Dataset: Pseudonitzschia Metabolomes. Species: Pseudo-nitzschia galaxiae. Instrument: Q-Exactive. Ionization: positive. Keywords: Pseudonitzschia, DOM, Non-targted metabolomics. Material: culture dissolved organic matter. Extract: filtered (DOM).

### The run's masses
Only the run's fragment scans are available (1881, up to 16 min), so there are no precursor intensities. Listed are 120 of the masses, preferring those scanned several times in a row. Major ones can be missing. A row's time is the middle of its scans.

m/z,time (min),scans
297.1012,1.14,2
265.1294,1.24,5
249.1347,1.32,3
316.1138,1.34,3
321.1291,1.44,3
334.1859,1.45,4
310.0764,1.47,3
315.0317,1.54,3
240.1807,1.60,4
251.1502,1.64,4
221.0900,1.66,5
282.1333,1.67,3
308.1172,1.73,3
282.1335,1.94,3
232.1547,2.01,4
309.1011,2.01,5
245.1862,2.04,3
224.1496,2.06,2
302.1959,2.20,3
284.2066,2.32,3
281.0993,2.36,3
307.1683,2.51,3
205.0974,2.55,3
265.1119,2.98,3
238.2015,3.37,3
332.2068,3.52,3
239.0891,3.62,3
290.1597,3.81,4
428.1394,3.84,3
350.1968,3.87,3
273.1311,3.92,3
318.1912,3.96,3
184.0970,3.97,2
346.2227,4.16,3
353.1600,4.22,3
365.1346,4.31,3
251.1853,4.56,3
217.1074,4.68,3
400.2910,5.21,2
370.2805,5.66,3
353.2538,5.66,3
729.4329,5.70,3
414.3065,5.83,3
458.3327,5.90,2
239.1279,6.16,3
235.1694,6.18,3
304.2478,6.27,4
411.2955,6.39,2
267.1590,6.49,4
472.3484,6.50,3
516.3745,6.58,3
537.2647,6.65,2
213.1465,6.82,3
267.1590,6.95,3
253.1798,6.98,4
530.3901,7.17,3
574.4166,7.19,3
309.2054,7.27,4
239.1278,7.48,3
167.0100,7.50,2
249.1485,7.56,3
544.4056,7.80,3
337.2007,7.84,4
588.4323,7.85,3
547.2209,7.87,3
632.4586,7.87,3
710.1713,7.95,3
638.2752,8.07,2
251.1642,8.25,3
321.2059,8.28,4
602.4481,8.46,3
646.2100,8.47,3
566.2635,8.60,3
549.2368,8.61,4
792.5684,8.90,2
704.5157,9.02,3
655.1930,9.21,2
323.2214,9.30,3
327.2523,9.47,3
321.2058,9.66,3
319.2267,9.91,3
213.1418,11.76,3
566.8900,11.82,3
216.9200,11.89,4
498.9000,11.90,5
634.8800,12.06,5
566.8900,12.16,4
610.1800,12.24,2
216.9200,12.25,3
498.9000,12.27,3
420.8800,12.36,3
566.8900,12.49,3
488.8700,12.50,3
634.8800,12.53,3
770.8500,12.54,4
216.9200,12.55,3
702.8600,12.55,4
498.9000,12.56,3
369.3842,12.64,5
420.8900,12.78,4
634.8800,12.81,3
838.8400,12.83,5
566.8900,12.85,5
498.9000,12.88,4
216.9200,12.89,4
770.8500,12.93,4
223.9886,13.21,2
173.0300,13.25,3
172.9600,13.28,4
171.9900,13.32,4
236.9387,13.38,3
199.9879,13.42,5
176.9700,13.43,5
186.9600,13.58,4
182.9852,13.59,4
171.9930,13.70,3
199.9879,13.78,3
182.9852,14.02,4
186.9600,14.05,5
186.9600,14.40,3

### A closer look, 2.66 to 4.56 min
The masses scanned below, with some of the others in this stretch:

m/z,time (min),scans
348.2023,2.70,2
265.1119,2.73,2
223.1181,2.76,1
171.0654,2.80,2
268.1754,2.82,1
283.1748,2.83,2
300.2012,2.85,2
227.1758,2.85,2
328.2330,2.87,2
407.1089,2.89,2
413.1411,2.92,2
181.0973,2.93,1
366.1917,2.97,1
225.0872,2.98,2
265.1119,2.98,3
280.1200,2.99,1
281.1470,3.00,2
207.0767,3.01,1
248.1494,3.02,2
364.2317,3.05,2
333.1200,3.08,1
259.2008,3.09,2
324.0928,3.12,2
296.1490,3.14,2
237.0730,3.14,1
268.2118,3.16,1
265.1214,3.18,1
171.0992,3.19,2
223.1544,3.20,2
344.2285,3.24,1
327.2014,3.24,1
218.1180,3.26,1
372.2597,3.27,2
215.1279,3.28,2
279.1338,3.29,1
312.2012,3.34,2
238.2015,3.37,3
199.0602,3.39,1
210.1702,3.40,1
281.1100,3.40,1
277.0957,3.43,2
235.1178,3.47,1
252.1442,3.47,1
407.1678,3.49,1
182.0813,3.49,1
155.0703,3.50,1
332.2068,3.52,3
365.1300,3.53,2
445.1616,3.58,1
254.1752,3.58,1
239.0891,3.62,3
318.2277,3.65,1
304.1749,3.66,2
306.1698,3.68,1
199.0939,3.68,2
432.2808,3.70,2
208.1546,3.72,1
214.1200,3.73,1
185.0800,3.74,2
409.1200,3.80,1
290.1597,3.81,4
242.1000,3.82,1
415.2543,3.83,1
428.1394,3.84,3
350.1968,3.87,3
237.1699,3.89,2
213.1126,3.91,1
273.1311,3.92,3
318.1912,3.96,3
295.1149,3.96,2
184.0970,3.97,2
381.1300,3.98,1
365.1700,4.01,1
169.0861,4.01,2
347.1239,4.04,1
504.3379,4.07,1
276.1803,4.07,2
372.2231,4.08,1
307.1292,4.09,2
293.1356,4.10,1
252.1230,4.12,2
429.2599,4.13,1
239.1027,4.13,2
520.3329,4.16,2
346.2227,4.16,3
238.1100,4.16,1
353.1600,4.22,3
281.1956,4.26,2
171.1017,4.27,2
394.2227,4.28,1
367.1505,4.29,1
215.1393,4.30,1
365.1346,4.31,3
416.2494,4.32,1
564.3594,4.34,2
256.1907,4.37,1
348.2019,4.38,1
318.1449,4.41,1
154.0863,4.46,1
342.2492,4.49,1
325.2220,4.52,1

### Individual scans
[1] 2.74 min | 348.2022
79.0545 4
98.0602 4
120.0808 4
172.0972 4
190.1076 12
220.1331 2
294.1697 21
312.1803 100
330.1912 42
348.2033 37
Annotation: C16H30NO7+; most likely C16H29NO7 as [M+H]+. No structure assigned.
Assigned peaks: 190.1076 C8H16NO4+ | 294.1697 C16H24NO4+ loss of 3 H2O | 312.1803 C16H26NO5+ loss of 2 H2O | 330.1912 C16H28NO6+ loss of H2O | 348.2033 precursor

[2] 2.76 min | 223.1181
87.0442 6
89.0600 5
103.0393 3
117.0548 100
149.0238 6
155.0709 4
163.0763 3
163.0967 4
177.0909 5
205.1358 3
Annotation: C9H19O6+; most likely C9H18O6 as [M+H]+. No structure assigned.
Assigned peaks: 87.0442 C4H7O2+ | 89.0600 C4H9O2+ | 117.0548 C5H9O3+ | 155.0709 C8H11O3+ | 163.0967 C7H15O4+ loss of C2H4O2

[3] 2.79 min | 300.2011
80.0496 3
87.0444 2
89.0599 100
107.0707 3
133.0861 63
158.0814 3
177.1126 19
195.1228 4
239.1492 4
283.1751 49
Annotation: [M+NH4]+ of C12H26O7: Hexaethylene glycol, OCCOCCOCCOCCOCCOCCO. Class: Organooxygen compounds.
Assigned peaks: 89.0599 C4H9O2+ (*CCOCCO) | 133.0861 C6H13O3+ (*CCOCCOCCO) | 195.1228 C8H19O5+ (*OCCOCCOCCOCCO) | 283.1751 C12H27O7+ loss of NH3
Possible structures for C12H26O7 [M+NH4]+ (probability): Hexaethylene glycol, OCCOCCOCCOCCOCCOCCO: 95% | other: 5%

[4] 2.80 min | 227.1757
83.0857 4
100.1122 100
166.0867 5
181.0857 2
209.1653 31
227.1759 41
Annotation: Ion formula C12H23N2O2+; adduct and structure open.
Assigned peaks: 100.1122 C6H14N+ | 209.1653 C12H21N2O+ loss of H2O | 227.1759 precursor

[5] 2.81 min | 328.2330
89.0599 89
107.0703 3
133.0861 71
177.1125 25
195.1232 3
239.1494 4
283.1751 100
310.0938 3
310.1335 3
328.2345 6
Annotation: [M+NH4]+ of C14H30O7; best candidate, uncertain: CCOCCOCCOCCOCCOCCOCCO.
Assigned peaks: 89.0599 C4H9O2+ | 133.0861 C6H13O3+ | 177.1125 C8H17O4+ | 239.1494 C10H23O6+ loss of C4H11NO | 283.1751 C12H27O7+ loss of C2H7N | 328.2345 precursor
Possible structures for C14H30O7 [M+NH4]+ (probability): CCOCCOCCOCCOCCOCCOCCO: 63% | other: 37%

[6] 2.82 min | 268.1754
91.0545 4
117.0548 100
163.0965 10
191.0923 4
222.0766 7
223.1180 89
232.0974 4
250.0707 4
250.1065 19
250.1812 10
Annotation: C11H26NO6+; most likely C11H22O6 as [M+NH4]+. No structure assigned. Class: Carboxylic acids and derivatives.
Assigned peaks: 117.0548 C5H9O3+ | 163.0965 C7H15O4+ | 191.0923 C8H15O5+ | 223.1180 C9H19O6+ loss of C2H7N
Possible structures for C11H22O6 [M+NH4]+ (probability): methyl 2-[2-[2-(2-ethoxyethoxy)ethoxy]ethoxy]acetate, CCOCCOCCOCCOCC(=O)OC: 11% | other: 89%

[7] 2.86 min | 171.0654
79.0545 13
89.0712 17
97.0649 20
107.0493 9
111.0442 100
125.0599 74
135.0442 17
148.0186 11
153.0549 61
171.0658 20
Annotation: Ion formula C8H11O4+; adduct and structure open.
Assigned peaks: 79.0545 C6H7+ loss of C2H4O4 | 97.0649 C6H9O+ loss of C2H2O3 | 107.0493 C7H7O+ loss of CH2O2 + H2O | 111.0442 C6H7O2+ loss of C2H4O2 | 125.0599 C7H9O2+ loss of CH2O2 | 135.0442 C8H7O2+ loss of 2 H2O | 153.0549 C8H9O3+ loss of H2O | 171.0658 precursor

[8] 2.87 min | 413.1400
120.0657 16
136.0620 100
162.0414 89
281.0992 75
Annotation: [M+H]+ of C15H20N6O8, probably N6-Threonylcarbamoyladenosine, CC(O)C(NC(=O)Nc1ncnc2c1ncn2C1OC(CO)C(O)C1O)C(=O)O. Class: Purine nucleosides.
Assigned peaks: 120.0657 C4H10NO3+ (*NC(C(=O)O)C(C)O) | 136.0620 C5H6N5+ protonated adenine | 162.0414 C6H4N5O+ | 281.0992 C10H13N6O4+ (*n1cnc2c(NC(=O)NC(C(=O)O)C(C)O)ncnc21)
Possible structures for C15H20N6O8 [M+H]+ (probability): N6-Threonylcarbamoyladenosine, CC(O)C(NC(=O)Nc1ncnc2c1ncn2C1OC(CO)C(O)C1O)C(=O)O: 76% | other: 24%

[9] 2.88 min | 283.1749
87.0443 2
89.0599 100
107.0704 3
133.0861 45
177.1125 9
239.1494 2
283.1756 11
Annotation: Comes out with scan 3, and together they fit one molecule, C12H26O7, as [M+NH4]+ there and [M+H]+ here. Hexaethylene glycol, C12H26O7, [M+H]+, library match (level 2). SMILES OCCOCCOCCOCCOCCOCCO.
Assigned peaks: 87.0443 C4H7O2+ | 89.0599 C4H9O2+ (*CCOCCO) | 133.0861 C6H13O3+ (*CCOCCOCCO) | 177.1125 C8H17O4+ (*CCOCCOCCOCCO) | 239.1494 C10H23O6+ loss of C2H4O | 283.1756 precursor

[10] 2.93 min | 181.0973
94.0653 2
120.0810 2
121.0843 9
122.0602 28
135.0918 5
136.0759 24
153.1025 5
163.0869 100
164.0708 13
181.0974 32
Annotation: Ion formula C9H13N2O2+; adduct and structure open.
Assigned peaks: 122.0602 C7H8NO+ loss of C2H5NO | 135.0918 C8H11N2+ loss of CH2O2 | 136.0759 C8H10NO+ loss of CH3NO | 153.1025 C8H13N2O+ loss of CO | 163.0869 C9H11N2O+ loss of H2O | 164.0708 C9H10NO2+ loss of NH3 | 181.0974 precursor

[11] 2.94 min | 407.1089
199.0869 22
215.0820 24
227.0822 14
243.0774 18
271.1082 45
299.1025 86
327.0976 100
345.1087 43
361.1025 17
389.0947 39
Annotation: C18H19N2O9+; most likely C18H18N2O9 as [M+H]+. No structure assigned.
Assigned peaks: 199.0869 C12H11N2O+ | 215.0820 C12H11N2O2+ | 227.0822 C13H11N2O2+ | 243.0774 C13H11N2O3+ | 271.1082 C15H15N2O3+ | 299.1025 C16H15N2O4+ | 327.0976 C17H15N2O5+ loss of CH4O4 | 345.1087 C17H17N2O6+ loss of CH2O3 | 361.1025 C17H17N2O7+ loss of CH2O2

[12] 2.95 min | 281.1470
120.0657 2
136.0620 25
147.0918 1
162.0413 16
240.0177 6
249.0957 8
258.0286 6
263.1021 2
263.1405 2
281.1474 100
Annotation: Best ion formula, uncertain: C12H22N2NaO4+. This ion alone may not settle the call.

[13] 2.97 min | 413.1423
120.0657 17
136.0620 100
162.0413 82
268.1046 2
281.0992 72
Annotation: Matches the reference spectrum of N6-Threonylcarbamoyladenosine. Formula C15H20N6O8, ion [M+H]+, structure CC(O)C(NC(=O)Nc1ncnc2c1ncn2C1OC(CO)C(O)C1O)C(=O)O. (Purine nucleosides).
Assigned peaks: 120.0657 C4H10NO3+ (*NC(C(=O)O)C(C)O) | 136.0620 C5H6N5+ protonated adenine | 162.0413 C6H4N5O+ | 281.0992 C10H13N6O4+ (*n1cnc2c(NC(=O)NC(C(=O)O)C(C)O)ncnc21)

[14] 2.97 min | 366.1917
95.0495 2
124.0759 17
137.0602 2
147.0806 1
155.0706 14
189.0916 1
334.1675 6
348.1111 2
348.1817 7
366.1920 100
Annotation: Best ion formula, uncertain: C19H28NO6+.
Assigned peaks: 95.0495 C6H7O+ | 124.0759 C7H10NO+ | 137.0602 C8H9O2+ | 147.0806 C10H11O+ | 155.0706 C8H11O3+ | 189.0916 C12H13O2+ | 348.1817 C19H26NO5+ loss of H2O | 366.1920 precursor

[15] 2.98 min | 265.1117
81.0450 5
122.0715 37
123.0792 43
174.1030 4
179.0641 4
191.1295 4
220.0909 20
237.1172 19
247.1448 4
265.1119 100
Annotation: Ion formula C12H17N4OS+; adduct and structure open.
Assigned peaks: 81.0450 C4H5N2+ | 122.0715 C6H8N3+ | 123.0792 C6H9N3+• | 174.1030 C10H12N3+ loss of C2H5NOS | 179.0641 C9H11N2S+ loss of C3H6N2O | 191.1295 C10H15N4+ loss of C2H2OS | 220.0909 C11H14N3S+ loss of CH3NO | 237.1172 C11H17N4S+ loss of CO | 265.1119 precursor

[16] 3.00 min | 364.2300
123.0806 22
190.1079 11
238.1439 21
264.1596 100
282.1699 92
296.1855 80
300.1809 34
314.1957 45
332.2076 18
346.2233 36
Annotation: Small ions: 123.0806 C8H11O+.

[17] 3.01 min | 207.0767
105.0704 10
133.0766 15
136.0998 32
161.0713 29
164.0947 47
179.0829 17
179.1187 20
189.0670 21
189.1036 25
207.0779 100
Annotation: Ion formula C10H11N2O3+; adduct and structure open. This ion alone may not settle the call.

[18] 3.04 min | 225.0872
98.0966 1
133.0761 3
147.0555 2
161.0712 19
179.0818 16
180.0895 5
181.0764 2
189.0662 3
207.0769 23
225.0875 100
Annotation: C10H13N2O4+; most likely C10H12N2O4 as [M+H]+. No structure assigned.
Assigned peaks: 133.0761 C8H9N2+ loss of C2H4O4 | 147.0555 C8H7N2O+ loss of C2H6O3 | 161.0712 C9H9N2O+ loss of CH2O2 + H2O | 179.0818 C9H11N2O2+ loss of CH2O2 | 180.0895 C9H12N2O2+• | 189.0662 C10H9N2O2+ loss of 2 H2O | 207.0769 C10H11N2O3+ loss of H2O | 225.0875 precursor

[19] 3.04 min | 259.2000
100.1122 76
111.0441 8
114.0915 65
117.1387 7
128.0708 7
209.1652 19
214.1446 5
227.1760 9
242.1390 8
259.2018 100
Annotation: Small ions: 128.0708 C6H10NO2+, 117.1387 C6H17N2+, 114.0915 C6H12NO+, 100.1122 C6H14N+.

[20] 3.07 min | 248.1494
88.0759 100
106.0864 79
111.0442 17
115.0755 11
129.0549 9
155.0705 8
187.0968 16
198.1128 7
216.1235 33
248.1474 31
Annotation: C11H22NO5+; most likely C11H21NO5 as [M+H]+. No structure assigned.
Assigned peaks: 88.0759 C4H10NO+ | 106.0864 C4H12NO2+ | 111.0442 C6H7O2+ | 115.0755 C6H11O2+ | 129.0549 C6H9O3+ | 155.0705 C8H11O3+ | 187.0968 C9H15O4+ loss of C2H7NO | 198.1128 C10H16NO3+ | 216.1235 C10H18NO4+ loss of CH4O | 248.1474 precursor
Possible structures for C11H21NO5 [M+H]+ (probability): 7-[bis(2-hydroxyethyl)amino]-7-oxoheptanoic acid, O=C(O)CCCCCC(=O)N(CCO)CCO: 8% | O=C(O)CCCCCC(=O)OCCNCCO (in silico): 6% | other: 86%

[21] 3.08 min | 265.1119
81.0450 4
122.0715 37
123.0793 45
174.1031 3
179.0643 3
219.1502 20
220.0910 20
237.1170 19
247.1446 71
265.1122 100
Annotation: Ion formula C12H17N4OS+; adduct and structure open.
Assigned peaks: 81.0450 C4H5N2+ | 122.0715 C6H8N3+ | 123.0793 C6H9N3+• | 174.1031 C10H12N3+ loss of C2H5NOS | 179.0643 C9H11N2S+ loss of C3H6N2O | 220.0910 C11H14N3S+ loss of CH3NO | 237.1170 C11H17N4S+ loss of CO | 265.1122 precursor

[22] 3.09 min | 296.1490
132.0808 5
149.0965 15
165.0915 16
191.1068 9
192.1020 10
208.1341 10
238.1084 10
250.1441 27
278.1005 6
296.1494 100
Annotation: C15H22NO5+; most likely C15H21NO5 as [M+H]+. No structure assigned.
Assigned peaks: 132.0808 C9H10N+ | 149.0965 C10H13O+ | 165.0915 C10H13O2+ | 191.1068 C12H15O2+ | 192.1020 C11H14NO2+ | 208.1341 C12H18NO2+ loss of C3H4O3 | 238.1084 C12H16NO4+ loss of C3H6O | 250.1441 C14H20NO3+ loss of CH2O2 | 296.1494 precursor

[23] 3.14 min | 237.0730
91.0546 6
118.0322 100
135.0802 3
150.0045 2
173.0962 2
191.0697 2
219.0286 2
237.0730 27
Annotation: Formula candidates: C8H17N2O2S2+ 0.71. The first would be C8H16N2O2S2 as [M+H]+. Assuming C8H17N2O2S2+: fragments: 118.0322 C4H8NOS+, 91.0546 C7H7+.

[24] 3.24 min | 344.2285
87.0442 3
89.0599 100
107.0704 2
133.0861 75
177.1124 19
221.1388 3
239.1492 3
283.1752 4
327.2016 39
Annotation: [M+NH4]+ of C14H30O8: heptaethylene glycol, OCCOCCOCCOCCOCCOCCOCCO. Class: Organooxygen compounds.
Assigned peaks: 89.0599 C4H9O2+ (*CCOCCO) | 133.0861 C6H13O3+ (*CCOCCOCCO) | 177.1124 C8H17O4+ (*CCOCCOCCOCCO) | 327.2016 C14H31O8+ loss of NH3
Possible structures for C14H30O8 [M+NH4]+ (probability): heptaethylene glycol, OCCOCCOCCOCCOCCOCCOCCO: 96% | other: 4%

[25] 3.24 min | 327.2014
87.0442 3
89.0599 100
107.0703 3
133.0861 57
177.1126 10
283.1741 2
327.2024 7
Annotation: Comes out with scan 24, and the two masses fit one molecule, C14H30O8, as [M+NH4]+ there and [M+H]+ here. That would make the ion C14H31O8+.
Assigned peaks: 89.0599 C4H9O2+ | 133.0861 C6H13O3+ | 177.1126 C8H17O4+ | 327.2024 precursor

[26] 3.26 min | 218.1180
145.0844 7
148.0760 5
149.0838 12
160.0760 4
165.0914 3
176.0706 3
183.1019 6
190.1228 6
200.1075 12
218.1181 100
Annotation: Ion formula C13H16NO2+; adduct and structure open.
Assigned peaks: 148.0760 C9H10NO+ loss of C4H6O | 149.0838 C9H11NO+• | 160.0760 C10H10NO+ loss of C3H6O | 165.0914 C10H13O2+ loss of C3H3N | 176.0706 C10H10NO2+ loss of C3H6 | 190.1228 C12H16NO+ loss of CO | 200.1075 C13H14NO+ loss of H2O | 218.1181 precursor

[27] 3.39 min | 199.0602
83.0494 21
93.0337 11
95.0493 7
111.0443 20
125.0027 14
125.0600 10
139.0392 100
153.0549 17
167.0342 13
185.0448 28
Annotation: Ion formula C9H11O5+; adduct and structure open.
Assigned peaks: 83.0494 C5H7O+ | 93.0337 C6H5O+ | 95.0493 C6H7O+ | 111.0443 C6H7O2+ loss of C3H4O3 | 125.0600 C7H9O2+ loss of C2H2O3 | 139.0392 C7H7O3+ loss of C2H4O2 | 153.0549 C8H9O3+ loss of CH2O2 | 167.0342 C8H7O4+ loss of CH4O | 185.0448 C8H9O5+ loss of CH2

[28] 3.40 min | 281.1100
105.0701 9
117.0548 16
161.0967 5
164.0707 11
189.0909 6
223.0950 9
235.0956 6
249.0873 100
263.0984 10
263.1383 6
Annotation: Losses from the precursor: H2O to 263.0984. Small ions: 117.0548 C5H9O3+.

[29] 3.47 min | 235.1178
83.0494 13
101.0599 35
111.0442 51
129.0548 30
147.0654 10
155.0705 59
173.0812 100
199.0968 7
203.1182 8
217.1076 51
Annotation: Ion formula C10H19O6+; adduct and structure open. Class: Hydroxy acids and derivatives.
Assigned peaks: 83.0494 C5H7O+ | 101.0599 C5H9O2+ | 111.0442 C6H7O2+ | 129.0548 C6H9O3+ | 147.0654 C6H11O4+ loss of C4H8O2 | 155.0705 C8H11O3+ | 173.0812 C8H13O4+ loss of C2H6O2 | 199.0968 C10H15O4+ loss of 2 H2O | 217.1076 C10H17O5+ loss of H2O

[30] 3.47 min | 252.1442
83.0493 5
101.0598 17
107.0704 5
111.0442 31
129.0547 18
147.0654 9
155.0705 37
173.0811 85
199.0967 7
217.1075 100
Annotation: Ion formula C10H22NO6+; adduct and structure open.
Assigned peaks: 83.0493 C5H7O+ | 101.0598 C5H9O2+ | 107.0704 C4H11O3+ | 111.0442 C6H7O2+ | 129.0547 C6H9O3+ | 147.0654 C6H11O4+ | 155.0705 C8H11O3+ | 173.0811 C8H13O4+ | 199.0967 C10H15O4+ loss of 2 H2O + NH3 | 217.1075 C10H17O5+ loss of H2O + NH3

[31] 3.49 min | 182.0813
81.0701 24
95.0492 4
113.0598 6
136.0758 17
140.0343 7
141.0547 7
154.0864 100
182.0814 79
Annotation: Ion formula C9H12NO3+; adduct and structure open.
Assigned peaks: 81.0701 C6H9+ | 95.0492 C6H7O+ loss of C3H5NO2 | 113.0598 C6H9O2+ loss of C3H3NO | 136.0758 C8H10NO+ loss of CH2O2 | 140.0343 C6H6NO3+ loss of C3H6 | 141.0547 C7H9O3+ loss of C2H3N | 154.0864 C8H12NO2+ loss of CO | 182.0814 precursor

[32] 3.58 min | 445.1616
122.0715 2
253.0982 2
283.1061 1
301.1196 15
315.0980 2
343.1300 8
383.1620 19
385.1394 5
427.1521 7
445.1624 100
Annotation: Likely metal adduct ion.

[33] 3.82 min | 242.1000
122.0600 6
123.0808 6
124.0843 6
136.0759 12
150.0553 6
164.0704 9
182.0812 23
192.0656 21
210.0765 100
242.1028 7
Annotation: No confident match or formula.

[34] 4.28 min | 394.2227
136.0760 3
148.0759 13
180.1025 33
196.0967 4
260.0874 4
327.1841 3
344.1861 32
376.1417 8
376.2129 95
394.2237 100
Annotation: C21H32NO6+; most likely C21H31NO6 as [M+H]+. No structure assigned.
Assigned peaks: 148.0759 C9H10NO+ | 180.1025 C10H14NO2+ | 196.0967 C10H14NO3+ | 344.1861 C20H26NO4+ | 376.2129 C21H30NO5+ loss of H2O | 394.2237 precursor

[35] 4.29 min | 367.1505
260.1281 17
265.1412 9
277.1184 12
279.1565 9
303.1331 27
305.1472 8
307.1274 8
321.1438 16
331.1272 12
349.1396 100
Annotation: Ion formula C17H23N2O7+; adduct and structure open.
Assigned peaks: 260.1281 C15H18NO3+ | 277.1184 C14H17N2O4+ loss of C3H6O3 | 303.1331 C16H19N2O4+ loss of CH2O2 + H2O | 321.1438 C16H21N2O5+ loss of CH2O2 | 349.1396 C17H21N2O6+ loss of H2O

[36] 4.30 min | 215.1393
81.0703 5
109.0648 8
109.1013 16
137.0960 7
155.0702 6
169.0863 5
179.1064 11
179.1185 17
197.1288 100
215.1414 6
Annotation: [M+H]+ of C10H18N2O3; a weak lead is Dethiobiotin, CC1NC(=O)NC1CCCCCC(=O)O or something close to it.
Assigned peaks: 81.0703 C6H9+ | 109.0648 C7H9O+ | 109.1013 C8H13+ | 137.0960 C9H13O+ loss of CH6N2O2 | 155.0702 C8H11O3+ loss of C2H8N2 | 169.0863 C9H13O3+ loss of CH6N2 | 179.1185 C10H15N2O+ loss of 2 H2O | 197.1288 C10H17N2O2+ loss of H2O | 215.1414 precursor
Possible structures for C10H18N2O3 [M+H]+ (probability): Dethiobiotin, CC1NC(=O)NC1CCCCCC(=O)O: 25% | other: 75%

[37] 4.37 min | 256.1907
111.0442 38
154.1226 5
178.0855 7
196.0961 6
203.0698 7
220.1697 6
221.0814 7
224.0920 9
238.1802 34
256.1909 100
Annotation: Ion formula C14H26NO3+; adduct and structure open.
Assigned peaks: 111.0442 C6H7O2+ | 154.1226 C9H16NO+ | 220.1697 C14H22NO+ loss of 2 H2O | 238.1802 C14H24NO2+ loss of H2O | 256.1909 precursor

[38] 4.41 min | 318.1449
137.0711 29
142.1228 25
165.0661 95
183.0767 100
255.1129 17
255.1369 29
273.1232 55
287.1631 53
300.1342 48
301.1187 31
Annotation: Ion formula C16H20N3O4+; adduct and structure open.
Assigned peaks: 137.0711 C7H9N2O+ | 142.1228 C8H16NO+ | 165.0661 C8H9N2O2+ | 183.0767 C8H11N2O3+ | 255.1129 C15H15N2O2+ loss of CH5NO2 | 255.1369 C15H17N3O+• | 273.1232 C15H17N2O3+ loss of CH3NO | 300.1342 C16H18N3O3+ loss of H2O | 301.1187 C16H17N2O4+ loss of NH3

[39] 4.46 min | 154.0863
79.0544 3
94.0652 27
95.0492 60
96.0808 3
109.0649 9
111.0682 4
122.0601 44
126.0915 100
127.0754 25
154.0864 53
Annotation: Ion formula C8H12NO2+; adduct and structure open.
Assigned peaks: 94.0652 C6H8N+ loss of C2H4O2 | 95.0492 C6H7O+ loss of C2H5NO | 109.0649 C7H9O+ loss of CH3NO | 122.0601 C7H8NO+ loss of CH4O | 126.0915 C7H12NO+ loss of CO | 127.0754 C7H11O2+ loss of HCN | 154.0864 precursor

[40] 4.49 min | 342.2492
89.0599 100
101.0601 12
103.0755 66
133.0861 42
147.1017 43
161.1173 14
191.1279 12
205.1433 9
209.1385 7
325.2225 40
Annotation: C15H36NO7+; most likely C15H32O7 as [M+NH4]+. No structure assigned. Class: Organooxygen compounds.
Assigned peaks: 89.0599 C4H9O2+ | 101.0601 C5H9O2+ | 103.0755 C5H11O2+ | 133.0861 C6H13O3+ | 147.1017 C7H15O3+ | 161.1173 C8H17O3+ | 209.1385 C9H21O5+ | 325.2225 C15H33O7+ loss of NH3

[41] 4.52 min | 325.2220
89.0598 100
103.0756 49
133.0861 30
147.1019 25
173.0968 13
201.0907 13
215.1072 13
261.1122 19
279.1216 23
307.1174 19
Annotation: Appears at about the same time as scan 40, and together they fit one molecule, C15H32O7, as [M+NH4]+ there and [M+H]+ here. So this ion is probably C15H33O7+.
Assigned peaks: 89.0598 C4H9O2+ | 103.0756 C5H11O2+ | 133.0861 C6H13O3+ | 147.1019 C7H15O3+ | 173.0968 C12H13O+

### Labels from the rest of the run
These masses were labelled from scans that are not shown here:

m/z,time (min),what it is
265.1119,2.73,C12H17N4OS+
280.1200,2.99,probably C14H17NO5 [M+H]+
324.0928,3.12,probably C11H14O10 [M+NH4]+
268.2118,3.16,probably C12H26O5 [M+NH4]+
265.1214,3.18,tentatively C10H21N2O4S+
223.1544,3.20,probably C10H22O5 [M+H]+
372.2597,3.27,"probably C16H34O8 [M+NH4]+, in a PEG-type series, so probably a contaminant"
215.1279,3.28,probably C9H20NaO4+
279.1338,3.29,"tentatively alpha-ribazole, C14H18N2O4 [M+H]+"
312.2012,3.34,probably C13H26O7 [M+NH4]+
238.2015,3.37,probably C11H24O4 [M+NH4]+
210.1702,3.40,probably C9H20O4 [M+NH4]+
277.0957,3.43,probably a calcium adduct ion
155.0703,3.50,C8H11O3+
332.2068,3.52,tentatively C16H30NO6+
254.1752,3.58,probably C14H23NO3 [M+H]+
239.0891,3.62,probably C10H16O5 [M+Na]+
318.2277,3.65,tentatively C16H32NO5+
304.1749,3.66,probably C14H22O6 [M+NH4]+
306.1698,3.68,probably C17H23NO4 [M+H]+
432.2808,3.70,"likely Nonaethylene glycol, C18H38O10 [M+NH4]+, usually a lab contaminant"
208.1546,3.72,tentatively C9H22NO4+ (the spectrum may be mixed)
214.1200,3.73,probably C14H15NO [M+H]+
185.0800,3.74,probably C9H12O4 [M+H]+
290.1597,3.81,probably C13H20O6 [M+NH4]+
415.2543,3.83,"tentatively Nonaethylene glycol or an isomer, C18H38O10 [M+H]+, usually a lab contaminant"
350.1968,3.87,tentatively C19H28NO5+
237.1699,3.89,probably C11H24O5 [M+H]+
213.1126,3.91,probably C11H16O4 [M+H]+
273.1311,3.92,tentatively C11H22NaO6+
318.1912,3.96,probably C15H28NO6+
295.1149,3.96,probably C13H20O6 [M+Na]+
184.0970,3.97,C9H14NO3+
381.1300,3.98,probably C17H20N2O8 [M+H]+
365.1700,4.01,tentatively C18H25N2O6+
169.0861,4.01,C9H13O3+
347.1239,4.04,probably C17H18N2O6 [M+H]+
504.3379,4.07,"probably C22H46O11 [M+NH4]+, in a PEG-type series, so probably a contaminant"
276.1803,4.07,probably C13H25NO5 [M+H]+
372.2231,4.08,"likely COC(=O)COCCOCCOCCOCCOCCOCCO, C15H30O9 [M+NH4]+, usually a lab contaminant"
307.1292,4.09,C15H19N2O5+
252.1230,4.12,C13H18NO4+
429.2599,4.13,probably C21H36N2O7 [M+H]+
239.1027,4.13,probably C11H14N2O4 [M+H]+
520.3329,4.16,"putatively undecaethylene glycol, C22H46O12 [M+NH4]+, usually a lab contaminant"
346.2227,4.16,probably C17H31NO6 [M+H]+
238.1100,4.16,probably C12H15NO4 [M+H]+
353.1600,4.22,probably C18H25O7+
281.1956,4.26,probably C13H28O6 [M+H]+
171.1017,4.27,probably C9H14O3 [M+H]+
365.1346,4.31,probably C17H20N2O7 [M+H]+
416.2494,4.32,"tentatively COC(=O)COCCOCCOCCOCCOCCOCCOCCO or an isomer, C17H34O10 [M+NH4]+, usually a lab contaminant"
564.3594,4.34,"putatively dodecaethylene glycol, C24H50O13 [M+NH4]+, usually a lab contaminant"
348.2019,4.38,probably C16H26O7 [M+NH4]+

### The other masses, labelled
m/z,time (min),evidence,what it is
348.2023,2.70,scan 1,probably C16H29NO7 [M+H]+
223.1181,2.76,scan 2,probably C9H18O6 [M+H]+
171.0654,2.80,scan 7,C8H11O4+
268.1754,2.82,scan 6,probably C11H22O6 [M+NH4]+
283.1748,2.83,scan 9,"putatively Hexaethylene glycol, C12H26O7 [M+H]+, usually a lab contaminant"
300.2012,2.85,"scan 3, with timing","probably [M+NH4]+ of the molecule that gives 283.1748 (putatively Hexaethylene glycol), usually a lab contaminant"
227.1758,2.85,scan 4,C12H23N2O2+
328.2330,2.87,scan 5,"tentatively CCOCCOCCOCCOCCOCCOCCO, C14H30O7 [M+NH4]+, usually a lab contaminant"
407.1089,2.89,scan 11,probably C18H18N2O9 [M+H]+
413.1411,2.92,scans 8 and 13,"likely N6-Threonylcarbamoyladenosine, C15H20N6O8 [M+H]+"
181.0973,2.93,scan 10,C9H13N2O2+
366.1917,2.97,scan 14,tentatively C19H28NO6+
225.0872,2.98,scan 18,probably C10H12N2O4 [M+H]+
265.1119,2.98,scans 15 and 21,C12H17N4OS+
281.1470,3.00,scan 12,tentatively C12H22N2NaO4+
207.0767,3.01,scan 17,probably C10H11N2O3+
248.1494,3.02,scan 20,probably C11H21NO5 [M+H]+
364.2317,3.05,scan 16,unlabelled
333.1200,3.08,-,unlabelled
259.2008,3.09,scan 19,unlabelled
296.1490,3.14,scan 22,probably C15H21NO5 [M+H]+
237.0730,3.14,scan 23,unlabelled
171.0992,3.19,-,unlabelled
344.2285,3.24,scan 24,"heptaethylene glycol, C14H30O8 [M+NH4]+, usually a lab contaminant"
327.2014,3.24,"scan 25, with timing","probably [M+H]+ of the molecule that gives 344.2285 (heptaethylene glycol), usually a lab contaminant"
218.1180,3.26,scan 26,C13H16NO2+
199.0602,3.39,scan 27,C9H11O5+
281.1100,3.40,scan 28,unlabelled
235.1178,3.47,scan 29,C10H19O6+
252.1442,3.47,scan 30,C10H22NO6+
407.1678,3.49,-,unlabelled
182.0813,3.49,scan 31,C9H12NO3+
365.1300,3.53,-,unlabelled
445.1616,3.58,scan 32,probably a metal adduct ion
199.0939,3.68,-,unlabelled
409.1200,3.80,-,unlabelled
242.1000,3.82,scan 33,unlabelled
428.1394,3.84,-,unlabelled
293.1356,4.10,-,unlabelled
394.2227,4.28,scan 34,probably C21H31NO6 [M+H]+
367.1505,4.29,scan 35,C17H23N2O7+
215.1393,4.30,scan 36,"tentatively Dethiobiotin or an isomer, C10H18N2O3 [M+H]+"
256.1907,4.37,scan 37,C14H26NO3+
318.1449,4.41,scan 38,C16H20N3O4+
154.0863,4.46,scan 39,C8H12NO2+
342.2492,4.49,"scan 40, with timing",probably [M+NH4]+ of the molecule that gives 325.2220 (C15H32O7)
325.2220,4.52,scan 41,probably C15H32O7 [M+H]+

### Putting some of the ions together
- At 2.83 min, 2 masses probably come from one molecule, putatively Hexaethylene glycol (C12H26O7), usually a lab contaminant: 283.1748 [M+H]+ and 300.2012 [M+NH4]+.
- At 3.24 min, 2 masses probably come from one molecule, heptaethylene glycol (C14H30O8), usually a lab contaminant: 344.2285 [M+NH4]+ and 327.2014 [M+H]+.
- At 4.52 min, 2 masses probably come from one molecule, C15H32O7: 325.2220 [M+H]+ and 342.2492 [M+NH4]+.